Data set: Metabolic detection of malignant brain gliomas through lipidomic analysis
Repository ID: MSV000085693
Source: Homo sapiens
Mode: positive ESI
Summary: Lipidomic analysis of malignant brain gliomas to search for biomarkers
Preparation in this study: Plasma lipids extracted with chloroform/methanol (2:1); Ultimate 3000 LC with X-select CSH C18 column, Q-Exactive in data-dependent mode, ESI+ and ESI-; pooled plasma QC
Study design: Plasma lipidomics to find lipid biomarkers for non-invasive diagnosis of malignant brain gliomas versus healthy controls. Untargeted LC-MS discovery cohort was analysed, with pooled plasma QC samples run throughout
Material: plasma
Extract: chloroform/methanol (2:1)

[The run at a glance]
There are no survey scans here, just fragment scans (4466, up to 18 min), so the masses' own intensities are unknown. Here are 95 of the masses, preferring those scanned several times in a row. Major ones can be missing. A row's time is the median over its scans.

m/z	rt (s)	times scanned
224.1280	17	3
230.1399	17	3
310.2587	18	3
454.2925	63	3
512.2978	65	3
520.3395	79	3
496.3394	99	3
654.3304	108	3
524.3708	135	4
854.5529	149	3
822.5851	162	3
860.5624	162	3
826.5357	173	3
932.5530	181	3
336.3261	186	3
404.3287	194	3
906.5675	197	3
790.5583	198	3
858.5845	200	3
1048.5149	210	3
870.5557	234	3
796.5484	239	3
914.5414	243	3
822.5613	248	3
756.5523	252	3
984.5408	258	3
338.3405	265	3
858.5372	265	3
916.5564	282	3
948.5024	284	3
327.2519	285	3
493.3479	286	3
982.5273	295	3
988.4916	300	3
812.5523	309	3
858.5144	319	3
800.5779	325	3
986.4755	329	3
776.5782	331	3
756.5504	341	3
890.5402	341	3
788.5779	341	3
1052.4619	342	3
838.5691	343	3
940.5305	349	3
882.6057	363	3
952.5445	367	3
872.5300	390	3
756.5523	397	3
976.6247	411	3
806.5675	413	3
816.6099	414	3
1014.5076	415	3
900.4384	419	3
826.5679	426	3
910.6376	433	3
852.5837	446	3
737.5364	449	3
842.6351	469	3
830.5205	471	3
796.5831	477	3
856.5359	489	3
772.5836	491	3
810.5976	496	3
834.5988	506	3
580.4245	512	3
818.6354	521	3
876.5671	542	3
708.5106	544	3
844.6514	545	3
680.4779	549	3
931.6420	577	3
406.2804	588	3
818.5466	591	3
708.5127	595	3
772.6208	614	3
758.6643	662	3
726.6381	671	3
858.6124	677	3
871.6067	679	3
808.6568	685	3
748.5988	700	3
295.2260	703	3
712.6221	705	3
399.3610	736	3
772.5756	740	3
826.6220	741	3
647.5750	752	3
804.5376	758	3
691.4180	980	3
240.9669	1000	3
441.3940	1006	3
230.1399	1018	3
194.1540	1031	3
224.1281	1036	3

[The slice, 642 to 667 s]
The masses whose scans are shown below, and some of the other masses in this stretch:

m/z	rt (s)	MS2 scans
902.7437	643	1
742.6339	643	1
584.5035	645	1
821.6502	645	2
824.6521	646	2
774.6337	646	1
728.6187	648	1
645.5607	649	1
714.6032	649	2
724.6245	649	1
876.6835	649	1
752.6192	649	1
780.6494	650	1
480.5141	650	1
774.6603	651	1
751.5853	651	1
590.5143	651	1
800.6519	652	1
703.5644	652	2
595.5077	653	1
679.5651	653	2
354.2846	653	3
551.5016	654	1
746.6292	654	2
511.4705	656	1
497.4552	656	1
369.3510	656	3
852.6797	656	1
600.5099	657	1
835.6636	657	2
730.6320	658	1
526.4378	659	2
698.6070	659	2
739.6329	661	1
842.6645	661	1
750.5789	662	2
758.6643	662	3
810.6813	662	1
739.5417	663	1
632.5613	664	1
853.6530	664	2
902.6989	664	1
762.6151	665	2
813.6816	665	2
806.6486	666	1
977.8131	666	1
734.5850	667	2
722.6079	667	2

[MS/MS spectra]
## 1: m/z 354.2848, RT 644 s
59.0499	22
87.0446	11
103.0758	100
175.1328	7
Likely formula C17H36O6 ([M+NH4]+, ion C17H40NO6+). Estimated probability 0.95.
Assigned peaks:
- 59.0499 C3H7O+
- 87.0446 C4H7O2+
- 103.0758 C5H11O2+
- 175.1328 C9H19O3+
Structure candidates for C17H36O6 [M+NH4]+, most likely first:
- CCCCOCCOCCOCOCCOCCOCCCC: 42%
- none of these: 58%

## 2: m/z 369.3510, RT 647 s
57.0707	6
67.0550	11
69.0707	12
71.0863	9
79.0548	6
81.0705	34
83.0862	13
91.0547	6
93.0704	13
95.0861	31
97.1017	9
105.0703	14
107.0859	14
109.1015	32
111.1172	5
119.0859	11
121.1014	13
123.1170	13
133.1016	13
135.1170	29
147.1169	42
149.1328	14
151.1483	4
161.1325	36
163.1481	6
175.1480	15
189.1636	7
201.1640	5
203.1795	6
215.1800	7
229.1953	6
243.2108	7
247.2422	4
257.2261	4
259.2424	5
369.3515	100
Ion formula C27H45+; adduct and structure open. Estimated probability 1.00. Class: Steroids and steroid derivatives. Possibly formed in the source.
Assigned peaks:
- 57.0707 C4H9+
- 67.0550 C5H7+
- 69.0707 C5H9+
- 71.0863 C5H11+
- 79.0548 C6H7+
- 81.0705 C6H9+
- 83.0862 C6H11+
- 91.0547 C7H7+
- 93.0704 C7H9+
- 95.0861 C7H11+
- 97.1017 C7H13+
- 105.0703 C8H9+
- 107.0859 C8H11+
- 109.1015 C8H13+
- 111.1172 C8H15+
- 119.0859 C9H11+
- 121.1014 C9H13+
- 123.1170 C9H15+
- 133.1016 C10H13+
- 135.1170 C10H15+
- 147.1169 C11H15+
- 149.1328 C11H17+
- 151.1483 C11H19+
- 161.1325 C12H17+
- 163.1481 C12H19+
- 175.1480 C13H19+
- 189.1636 C14H21+
- 201.1640 C15H21+
- 203.1795 C15H23+
- 215.1800 C16H23+
- 229.1953 C17H25+
- 243.2108 C18H27+
- 247.2422 C18H31+
- 257.2261 C19H29+
- 259.2424 C19H31+
- 369.3515 precursor

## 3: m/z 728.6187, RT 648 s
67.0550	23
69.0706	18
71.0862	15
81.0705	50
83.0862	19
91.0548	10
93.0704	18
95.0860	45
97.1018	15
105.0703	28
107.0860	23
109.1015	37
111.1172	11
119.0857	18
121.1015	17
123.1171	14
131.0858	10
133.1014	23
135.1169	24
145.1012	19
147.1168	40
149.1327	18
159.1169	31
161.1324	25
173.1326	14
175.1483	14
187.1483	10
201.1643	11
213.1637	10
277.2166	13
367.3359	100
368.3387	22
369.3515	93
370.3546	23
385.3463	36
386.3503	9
Likely formula C46H78O5 ([M+NH4]+, ion C46H82NO5+). A better scan would help confirm this. Estimated probability 0.71.
Assigned peaks:
- 67.0550 C5H7+
- 69.0706 C5H9+
- 71.0862 C5H11+
- 81.0705 C6H9+
- 83.0862 C6H11+
- 91.0548 C7H7+
- 93.0704 C7H9+
- 95.0860 C7H11+
- 97.1018 C7H13+
- 105.0703 C8H9+
- 107.0860 C8H11+
- 109.1015 C8H13+
- 111.1172 C8H15+
- 119.0857 C9H11+
- 121.1015 C9H13+
- 123.1171 C9H15+
- 131.0858 C10H11+
- 133.1014 C10H13+
- 135.1169 C10H15+
- 145.1012 C11H13+
- 147.1168 C11H15+
- 149.1327 C11H17+
- 159.1169 C12H15+
- 161.1324 C12H17+
- 173.1326 C13H17+
- 175.1483 C13H19+
- 187.1483 C14H19+
- 201.1643 C15H21+
- 213.1637 C16H21+
- 277.2166 C18H29O2+
- 367.3359 C27H43+
- 369.3515 C27H45+
- 385.3463 C27H45O+

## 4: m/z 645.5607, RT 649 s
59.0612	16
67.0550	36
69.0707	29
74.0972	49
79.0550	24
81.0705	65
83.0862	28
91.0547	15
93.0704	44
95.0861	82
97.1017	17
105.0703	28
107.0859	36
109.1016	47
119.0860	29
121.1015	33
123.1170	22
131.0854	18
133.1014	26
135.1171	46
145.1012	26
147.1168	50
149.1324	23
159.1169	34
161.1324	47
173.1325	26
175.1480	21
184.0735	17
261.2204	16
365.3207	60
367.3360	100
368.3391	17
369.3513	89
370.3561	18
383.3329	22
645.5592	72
Best ion formula, uncertain: C45H73O2+. This ion alone may not settle the call. Estimated probability 0.88.
Assigned peaks:
- 67.0550 C5H7+
- 69.0707 C5H9+
- 79.0550 C6H7+
- 81.0705 C6H9+
- 83.0862 C6H11+
- 91.0547 C7H7+
- 93.0704 C7H9+
- 95.0861 C7H11+
- 97.1017 C7H13+
- 105.0703 C8H9+
- 107.0859 C8H11+
- 109.1016 C8H13+
- 119.0860 C9H11+
- 121.1015 C9H13+
- 123.1170 C9H15+
- 131.0854 C10H11+
- 133.1014 C10H13+
- 135.1171 C10H15+
- 145.1012 C11H13+
- 147.1168 C11H15+
- 149.1324 C11H17+
- 159.1169 C12H15+
- 161.1324 C12H17+
- 173.1325 C13H17+
- 175.1480 C13H19+
- 261.2204 C18H29O+
- 365.3207 C27H41+
- 367.3360 C27H43+
- 369.3513 C27H45+
- 383.3329 C27H43O+
- 645.5592 precursor

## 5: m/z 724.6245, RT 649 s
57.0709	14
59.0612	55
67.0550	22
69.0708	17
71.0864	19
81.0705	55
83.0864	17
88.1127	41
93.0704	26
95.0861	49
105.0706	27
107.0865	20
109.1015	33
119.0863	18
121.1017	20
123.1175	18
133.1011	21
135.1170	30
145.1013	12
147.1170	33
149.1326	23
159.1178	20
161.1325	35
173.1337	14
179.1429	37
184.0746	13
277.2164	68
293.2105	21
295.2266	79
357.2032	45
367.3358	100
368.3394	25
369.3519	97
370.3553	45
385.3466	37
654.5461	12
Best ion formula, uncertain: C47H82NO4+. Estimated probability 0.78.
Assigned peaks:
- 57.0709 C4H9+
- 67.0550 C5H7+
- 69.0708 C5H9+
- 71.0864 C5H11+
- 81.0705 C6H9+
- 83.0864 C6H11+
- 93.0704 C7H9+
- 95.0861 C7H11+
- 105.0706 C8H9+
- 107.0865 C8H11+
- 109.1015 C8H13+
- 119.0863 C9H11+
- 121.1017 C9H13+
- 123.1175 C9H15+
- 133.1011 C10H13+
- 135.1170 C10H15+
- 145.1013 C11H13+
- 147.1170 C11H15+
- 149.1326 C11H17+
- 159.1178 C12H15+
- 161.1325 C12H17+
- 173.1337 C13H17+
- 179.1429 C12H19O+
- 277.2164 C18H29O2+
- 293.2105 C18H29O3+
- 295.2266 C18H31O3+
- 367.3358 C27H43+
- 369.3519 C27H45+
- 385.3466 C27H45O+
- 654.5461 C42H72NO4+ (C5H10 lost)

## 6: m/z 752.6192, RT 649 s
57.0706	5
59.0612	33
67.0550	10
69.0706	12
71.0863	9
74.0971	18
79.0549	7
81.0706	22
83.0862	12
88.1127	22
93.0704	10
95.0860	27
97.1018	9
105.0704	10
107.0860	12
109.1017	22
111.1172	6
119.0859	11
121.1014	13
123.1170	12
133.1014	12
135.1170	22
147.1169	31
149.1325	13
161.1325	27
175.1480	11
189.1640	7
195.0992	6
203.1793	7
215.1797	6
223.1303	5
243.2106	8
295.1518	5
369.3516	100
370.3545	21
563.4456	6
Best ion formula, uncertain: C46H83NNaO5+. This ion alone may not settle the call. Estimated probability 0.62.
Assigned peaks:
- 57.0706 C4H9+
- 67.0550 C5H7+
- 69.0706 C5H9+
- 71.0863 C5H11+
- 74.0971 C4H12N+
- 79.0549 C6H7+
- 81.0706 C6H9+
- 83.0862 C6H11+
- 88.1127 C5H14N+
- 93.0704 C7H9+
- 95.0860 C7H11+
- 97.1018 C7H13+
- 105.0704 C8H9+
- 107.0860 C8H11+
- 109.1017 C8H13+
- 111.1172 C8H15+
- 119.0859 C9H11+
- 121.1014 C9H13+
- 123.1170 C9H15+
- 133.1014 C10H13+
- 135.1170 C10H15+
- 147.1169 C11H15+
- 149.1325 C11H17+
- 161.1325 C12H17+
- 175.1480 C13H19+
- 189.1640 C14H21+
- 195.0992 C9H16NaO3+
- 203.1793 C15H23+
- 215.1797 C16H23+
- 223.1303 C11H20NaO3+
- 295.1518 C14H24NaO5+
- 563.4456 C36H60NaO3+

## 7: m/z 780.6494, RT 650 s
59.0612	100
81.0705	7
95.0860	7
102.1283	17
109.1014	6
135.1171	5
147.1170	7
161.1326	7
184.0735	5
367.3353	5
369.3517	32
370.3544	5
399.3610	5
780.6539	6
Small ions: 161.1326 C12H17+, 147.1170 C11H15+, 135.1171 C10H15+, 109.1014 C8H13+, 102.1283 C6H16N+, 95.0860 C7H11+, 81.0705 C6H9+, 59.0612 C2H7N2+.

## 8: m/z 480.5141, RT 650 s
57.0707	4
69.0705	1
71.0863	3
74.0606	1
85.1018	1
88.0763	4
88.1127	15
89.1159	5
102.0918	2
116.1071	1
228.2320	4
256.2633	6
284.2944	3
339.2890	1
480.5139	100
Best ion formula, uncertain: C32H66NO+. A better scan would help confirm this. Estimated probability 0.68.
Assigned peaks:
- 57.0707 C4H9+
- 69.0705 C5H9+
- 71.0863 C5H11+
- 74.0606 C3H8NO+
- 85.1018 C6H13+
- 88.0763 C4H10NO+
- 88.1127 C5H14N+
- 102.0918 C5H12NO+
- 116.1071 C6H14NO+
- 228.2320 C14H30NO+
- 256.2633 C16H34NO+
- 284.2944 C18H38NO+
- 480.5139 precursor
Structure candidates for C32H65NO [M+H]+, most likely first:
- CCCCCCCCCCCCCCCCCCCCCCCCCCC(=O)NCCCCC (in silico): 7%
- N-hexadecylhexadecanamide, CCCCCCCCCCCCCCCCNC(=O)CCCCCCCCCCCCCCC: 6%
- N-tetradecyloctadecanamide, CCCCCCCCCCCCCCCCCC(=O)NCCCCCCCCCCCCCC: 5%
- none of these: 82%

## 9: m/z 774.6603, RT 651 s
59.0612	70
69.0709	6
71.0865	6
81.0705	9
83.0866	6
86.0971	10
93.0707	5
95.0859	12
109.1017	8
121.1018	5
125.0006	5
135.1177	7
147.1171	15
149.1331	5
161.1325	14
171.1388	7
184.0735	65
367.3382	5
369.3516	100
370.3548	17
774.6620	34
Small ions: 161.1325 C12H17+, 149.1331 C11H17+, 147.1171 C11H15+, 135.1177 C10H15+, 109.1017 C8H13+, 95.0859 C7H11+, 86.0971 C5H12N+, 83.0866 C6H11+, 81.0705 C6H9+, 71.0865 C5H11+, 69.0709 C5H9+, 59.0612 C2H7N2+.

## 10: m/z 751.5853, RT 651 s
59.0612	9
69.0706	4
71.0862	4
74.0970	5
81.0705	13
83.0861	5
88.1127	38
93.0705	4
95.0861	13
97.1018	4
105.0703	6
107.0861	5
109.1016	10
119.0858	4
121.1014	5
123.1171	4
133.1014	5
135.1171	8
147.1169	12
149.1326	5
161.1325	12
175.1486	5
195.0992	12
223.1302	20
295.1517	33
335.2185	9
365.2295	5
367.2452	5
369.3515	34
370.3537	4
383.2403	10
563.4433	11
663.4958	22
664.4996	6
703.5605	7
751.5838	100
Small ions: 161.1325 C12H17+, 149.1326 C11H17+, 147.1169 C11H15+, 135.1171 C10H15+, 133.1014 C10H13+, 123.1171 C9H15+, 121.1014 C9H13+, 119.0858 C9H11+, 109.1016 C8H13+, 107.0861 C8H11+, 105.0703 C8H9+, 97.1018 C7H13+, 95.0861 C7H11+, 93.0705 C7H9+, 88.1127 C5H14N+, 83.0861 C6H11+, 81.0705 C6H9+, 74.0970 C4H12N+, 71.0862 C5H11+, 69.0706 C5H9+, 59.0612 C2H7N2+.

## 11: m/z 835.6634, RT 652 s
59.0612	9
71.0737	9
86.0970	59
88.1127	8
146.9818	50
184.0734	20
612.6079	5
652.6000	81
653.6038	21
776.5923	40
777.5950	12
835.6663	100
[M+Na]+ of SM 42:2;O2, C47H93N2O6P. Estimated probability 0.91.
Assigned peaks:
- 59.0612 C2H7N2+
- 86.0970 C5H12N+
- 88.1127 C5H14N+
- 776.5923 C44H84NNaO6P+ (C3H9N lost)
- 835.6663 precursor

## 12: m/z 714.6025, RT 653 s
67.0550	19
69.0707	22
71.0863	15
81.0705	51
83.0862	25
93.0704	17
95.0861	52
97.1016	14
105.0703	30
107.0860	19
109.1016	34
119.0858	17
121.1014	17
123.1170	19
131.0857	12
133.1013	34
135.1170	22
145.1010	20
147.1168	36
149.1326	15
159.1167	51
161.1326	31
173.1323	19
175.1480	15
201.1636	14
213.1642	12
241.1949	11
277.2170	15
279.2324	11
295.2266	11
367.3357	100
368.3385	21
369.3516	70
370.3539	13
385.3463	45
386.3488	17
Ion formula C45H80NO5+; adduct and structure open. This ion alone may not settle the call. Estimated probability 0.90.
Assigned peaks:
- 67.0550 C5H7+
- 69.0707 C5H9+
- 71.0863 C5H11+
- 81.0705 C6H9+
- 83.0862 C6H11+
- 93.0704 C7H9+
- 95.0861 C7H11+
- 97.1016 C7H13+
- 105.0703 C8H9+
- 107.0860 C8H11+
- 109.1016 C8H13+
- 119.0858 C9H11+
- 121.1014 C9H13+
- 123.1170 C9H15+
- 131.0857 C10H11+
- 133.1013 C10H13+
- 135.1170 C10H15+
- 145.1010 C11H13+
- 147.1168 C11H15+
- 149.1326 C11H17+
- 159.1167 C12H15+
- 161.1326 C12H17+
- 173.1323 C13H17+
- 175.1480 C13H19+
- 201.1636 C15H21+
- 213.1642 C16H21+
- 241.1949 C18H25+
- 277.2170 C18H29O2+
- 279.2324 C18H31O2+
- 295.2266 C18H31O3+
- 367.3357 C27H43+
- 369.3516 C27H45+
- 385.3463 C27H45O+

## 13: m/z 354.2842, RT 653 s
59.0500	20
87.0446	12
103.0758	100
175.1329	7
Likely formula C17H36O6 ([M+NH4]+, ion C17H40NO6+). Estimated probability 0.95. Class: Organooxygen compounds.
Assigned peaks:
- 59.0500 C3H7O+
- 87.0446 C4H7O2+
- 103.0758 C5H11O2+
- 175.1329 C9H19O3+
Structure candidates for C17H36O6 [M+NH4]+, most likely first:
- CCCCOCCOCCOCOCCOCCOCCCC: 42%
- none of these: 58%

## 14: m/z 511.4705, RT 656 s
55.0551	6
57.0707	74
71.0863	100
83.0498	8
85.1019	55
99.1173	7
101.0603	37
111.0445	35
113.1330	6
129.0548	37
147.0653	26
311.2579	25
Ion formula C32H63O4+; adduct and structure open. Estimated probability 0.99.
Assigned peaks:
- 55.0551 C4H7+
- 57.0707 C4H9+
- 71.0863 C5H11+
- 83.0498 C5H7O+
- 85.1019 C6H13+
- 99.1173 C7H15+
- 101.0603 C5H9O2+
- 111.0445 C6H7O2+
- 113.1330 C8H17+
- 129.0548 C6H9O3+
- 147.0653 C6H11O4+
- 311.2579 C19H35O3+

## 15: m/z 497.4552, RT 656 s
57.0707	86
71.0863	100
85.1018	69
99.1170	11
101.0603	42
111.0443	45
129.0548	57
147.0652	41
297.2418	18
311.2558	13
Ion formula C31H61O4+; adduct and structure open. Estimated probability 0.99. Class: Fatty Acyls.
Assigned peaks:
- 57.0707 C4H9+
- 71.0863 C5H11+
- 85.1018 C6H13+
- 99.1170 C7H15+
- 101.0603 C5H9O2+
- 111.0443 C6H7O2+
- 129.0548 C6H9O3+
- 147.0652 C6H11O4+
- 297.2418 C18H33O3+

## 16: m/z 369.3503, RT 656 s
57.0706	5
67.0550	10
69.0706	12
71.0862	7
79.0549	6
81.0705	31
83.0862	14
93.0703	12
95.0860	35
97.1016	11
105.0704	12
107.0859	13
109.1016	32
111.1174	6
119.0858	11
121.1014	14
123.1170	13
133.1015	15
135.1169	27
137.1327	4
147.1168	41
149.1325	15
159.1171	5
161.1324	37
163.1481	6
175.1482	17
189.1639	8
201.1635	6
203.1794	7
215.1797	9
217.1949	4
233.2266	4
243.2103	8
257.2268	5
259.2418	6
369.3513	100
Ion formula C27H45+; adduct and structure open. Estimated probability 1.00.
Assigned peaks:
- 57.0706 C4H9+
- 67.0550 C5H7+
- 69.0706 C5H9+
- 71.0862 C5H11+
- 79.0549 C6H7+
- 81.0705 C6H9+
- 83.0862 C6H11+
- 93.0703 C7H9+
- 95.0860 C7H11+
- 97.1016 C7H13+
- 105.0704 C8H9+
- 107.0859 C8H11+
- 109.1016 C8H13+
- 111.1174 C8H15+
- 119.0858 C9H11+
- 121.1014 C9H13+
- 123.1170 C9H15+
- 133.1015 C10H13+
- 135.1169 C10H15+
- 137.1327 C10H17+
- 147.1168 C11H15+
- 149.1325 C11H17+
- 159.1171 C12H15+
- 161.1324 C12H17+
- 163.1481 C12H19+
- 175.1482 C13H19+
- 189.1639 C14H21+
- 201.1635 C15H21+
- 203.1794 C15H23+
- 215.1797 C16H23+
- 217.1949 C16H25+
- 233.2266 C17H29+
- 243.2103 C18H27+
- 257.2268 C19H29+
- 259.2418 C19H31+
- 369.3513 precursor

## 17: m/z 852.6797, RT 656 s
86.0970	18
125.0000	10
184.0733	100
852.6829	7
[M+H]+ of PC O-42:4, C50H94NO7P (rule-based lipid annotation).
Assigned peaks:
- 86.0970 C5H12N+
- 125.0000 C2H6O4P+
- 852.6829 precursor

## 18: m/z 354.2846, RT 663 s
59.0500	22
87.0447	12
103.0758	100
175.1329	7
Likely formula C17H36O6 ([M+NH4]+, ion C17H40NO6+). Estimated probability 0.95.
Assigned peaks:
- 59.0500 C3H7O+
- 87.0447 C4H7O2+
- 103.0758 C5H11O2+
- 175.1329 C9H19O3+
Structure candidates for C17H36O6 [M+NH4]+, most likely first:
- CCCCOCCOCCOCOCCOCCOCCCC: 42%
- none of these: 58%

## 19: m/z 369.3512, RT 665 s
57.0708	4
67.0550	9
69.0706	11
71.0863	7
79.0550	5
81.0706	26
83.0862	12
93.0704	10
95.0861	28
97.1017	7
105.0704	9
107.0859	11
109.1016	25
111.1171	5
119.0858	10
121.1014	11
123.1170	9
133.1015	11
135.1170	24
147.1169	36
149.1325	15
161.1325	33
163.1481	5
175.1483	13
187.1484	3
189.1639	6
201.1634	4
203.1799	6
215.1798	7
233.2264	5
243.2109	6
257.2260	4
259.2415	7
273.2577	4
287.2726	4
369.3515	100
Ion formula C27H45+; adduct and structure open. Estimated probability 1.00.
Assigned peaks:
- 57.0708 C4H9+
- 67.0550 C5H7+
- 69.0706 C5H9+
- 71.0863 C5H11+
- 79.0550 C6H7+
- 81.0706 C6H9+
- 83.0862 C6H11+
- 93.0704 C7H9+
- 95.0861 C7H11+
- 97.1017 C7H13+
- 105.0704 C8H9+
- 107.0859 C8H11+
- 109.1016 C8H13+
- 111.1171 C8H15+
- 119.0858 C9H11+
- 121.1014 C9H13+
- 123.1170 C9H15+
- 133.1015 C10H13+
- 135.1170 C10H15+
- 147.1169 C11H15+
- 149.1325 C11H17+
- 161.1325 C12H17+
- 163.1481 C12H19+
- 175.1483 C13H19+
- 187.1484 C14H19+
- 189.1639 C14H21+
- 201.1634 C15H21+
- 203.1799 C15H23+
- 215.1798 C16H23+
- 233.2264 C17H29+
- 243.2109 C18H27+
- 257.2260 C19H29+
- 259.2415 C19H31+
- 273.2577 C20H33+ (C7H12 lost)
- 287.2726 C21H35+ (C6H10 lost)
- 369.3515 precursor

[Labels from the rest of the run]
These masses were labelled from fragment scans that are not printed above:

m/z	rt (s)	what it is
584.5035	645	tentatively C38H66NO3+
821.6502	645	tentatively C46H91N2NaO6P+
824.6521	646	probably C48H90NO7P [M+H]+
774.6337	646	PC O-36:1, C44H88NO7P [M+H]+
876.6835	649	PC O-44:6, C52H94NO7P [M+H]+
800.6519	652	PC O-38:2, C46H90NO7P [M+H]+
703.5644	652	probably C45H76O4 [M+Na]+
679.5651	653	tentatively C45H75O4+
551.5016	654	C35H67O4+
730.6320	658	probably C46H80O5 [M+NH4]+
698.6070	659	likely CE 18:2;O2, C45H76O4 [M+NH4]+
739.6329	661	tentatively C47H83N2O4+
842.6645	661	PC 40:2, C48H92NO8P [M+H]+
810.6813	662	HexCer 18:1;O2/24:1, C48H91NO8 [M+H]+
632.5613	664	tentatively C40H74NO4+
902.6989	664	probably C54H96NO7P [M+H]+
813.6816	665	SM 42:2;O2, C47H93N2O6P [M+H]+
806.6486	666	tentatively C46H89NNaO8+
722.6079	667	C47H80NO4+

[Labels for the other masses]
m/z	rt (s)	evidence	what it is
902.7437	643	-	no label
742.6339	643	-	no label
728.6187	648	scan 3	probably C46H78O5 [M+NH4]+
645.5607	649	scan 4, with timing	probably [M+H-2H2O]+ of the molecule that gives 703.5644 (C45H76O4)
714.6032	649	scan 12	probably C45H80NO5+
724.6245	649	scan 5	tentatively C47H82NO4+
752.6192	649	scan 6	tentatively C46H83NNaO5+
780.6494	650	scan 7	no label
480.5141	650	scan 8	tentatively C32H66NO+
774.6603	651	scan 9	no label
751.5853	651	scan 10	no label
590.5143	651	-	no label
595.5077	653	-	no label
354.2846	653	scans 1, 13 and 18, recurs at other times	probably C17H36O6 [M+NH4]+ (perhaps background, or a peak's tail)
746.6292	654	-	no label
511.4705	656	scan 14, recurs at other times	C32H63O4+ (perhaps background, or a peak's tail)
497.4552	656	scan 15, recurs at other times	C31H61O4+ (perhaps background, or a peak's tail)
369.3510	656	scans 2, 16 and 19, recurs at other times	C27H45+ (perhaps background, or a peak's tail)
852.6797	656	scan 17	PC O-42:4, C50H94NO7P [M+H]+
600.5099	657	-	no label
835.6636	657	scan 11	SM 42:2;O2, C47H93N2O6P [M+Na]+
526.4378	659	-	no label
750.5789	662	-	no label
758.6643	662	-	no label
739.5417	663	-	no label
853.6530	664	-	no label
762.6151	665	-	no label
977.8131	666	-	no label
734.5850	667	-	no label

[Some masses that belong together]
- At 652 s, 2 masses probably come from one molecule, C45H76O4: 703.5644 [M+Na]+ and 645.5607 [M+H-2H2O]+.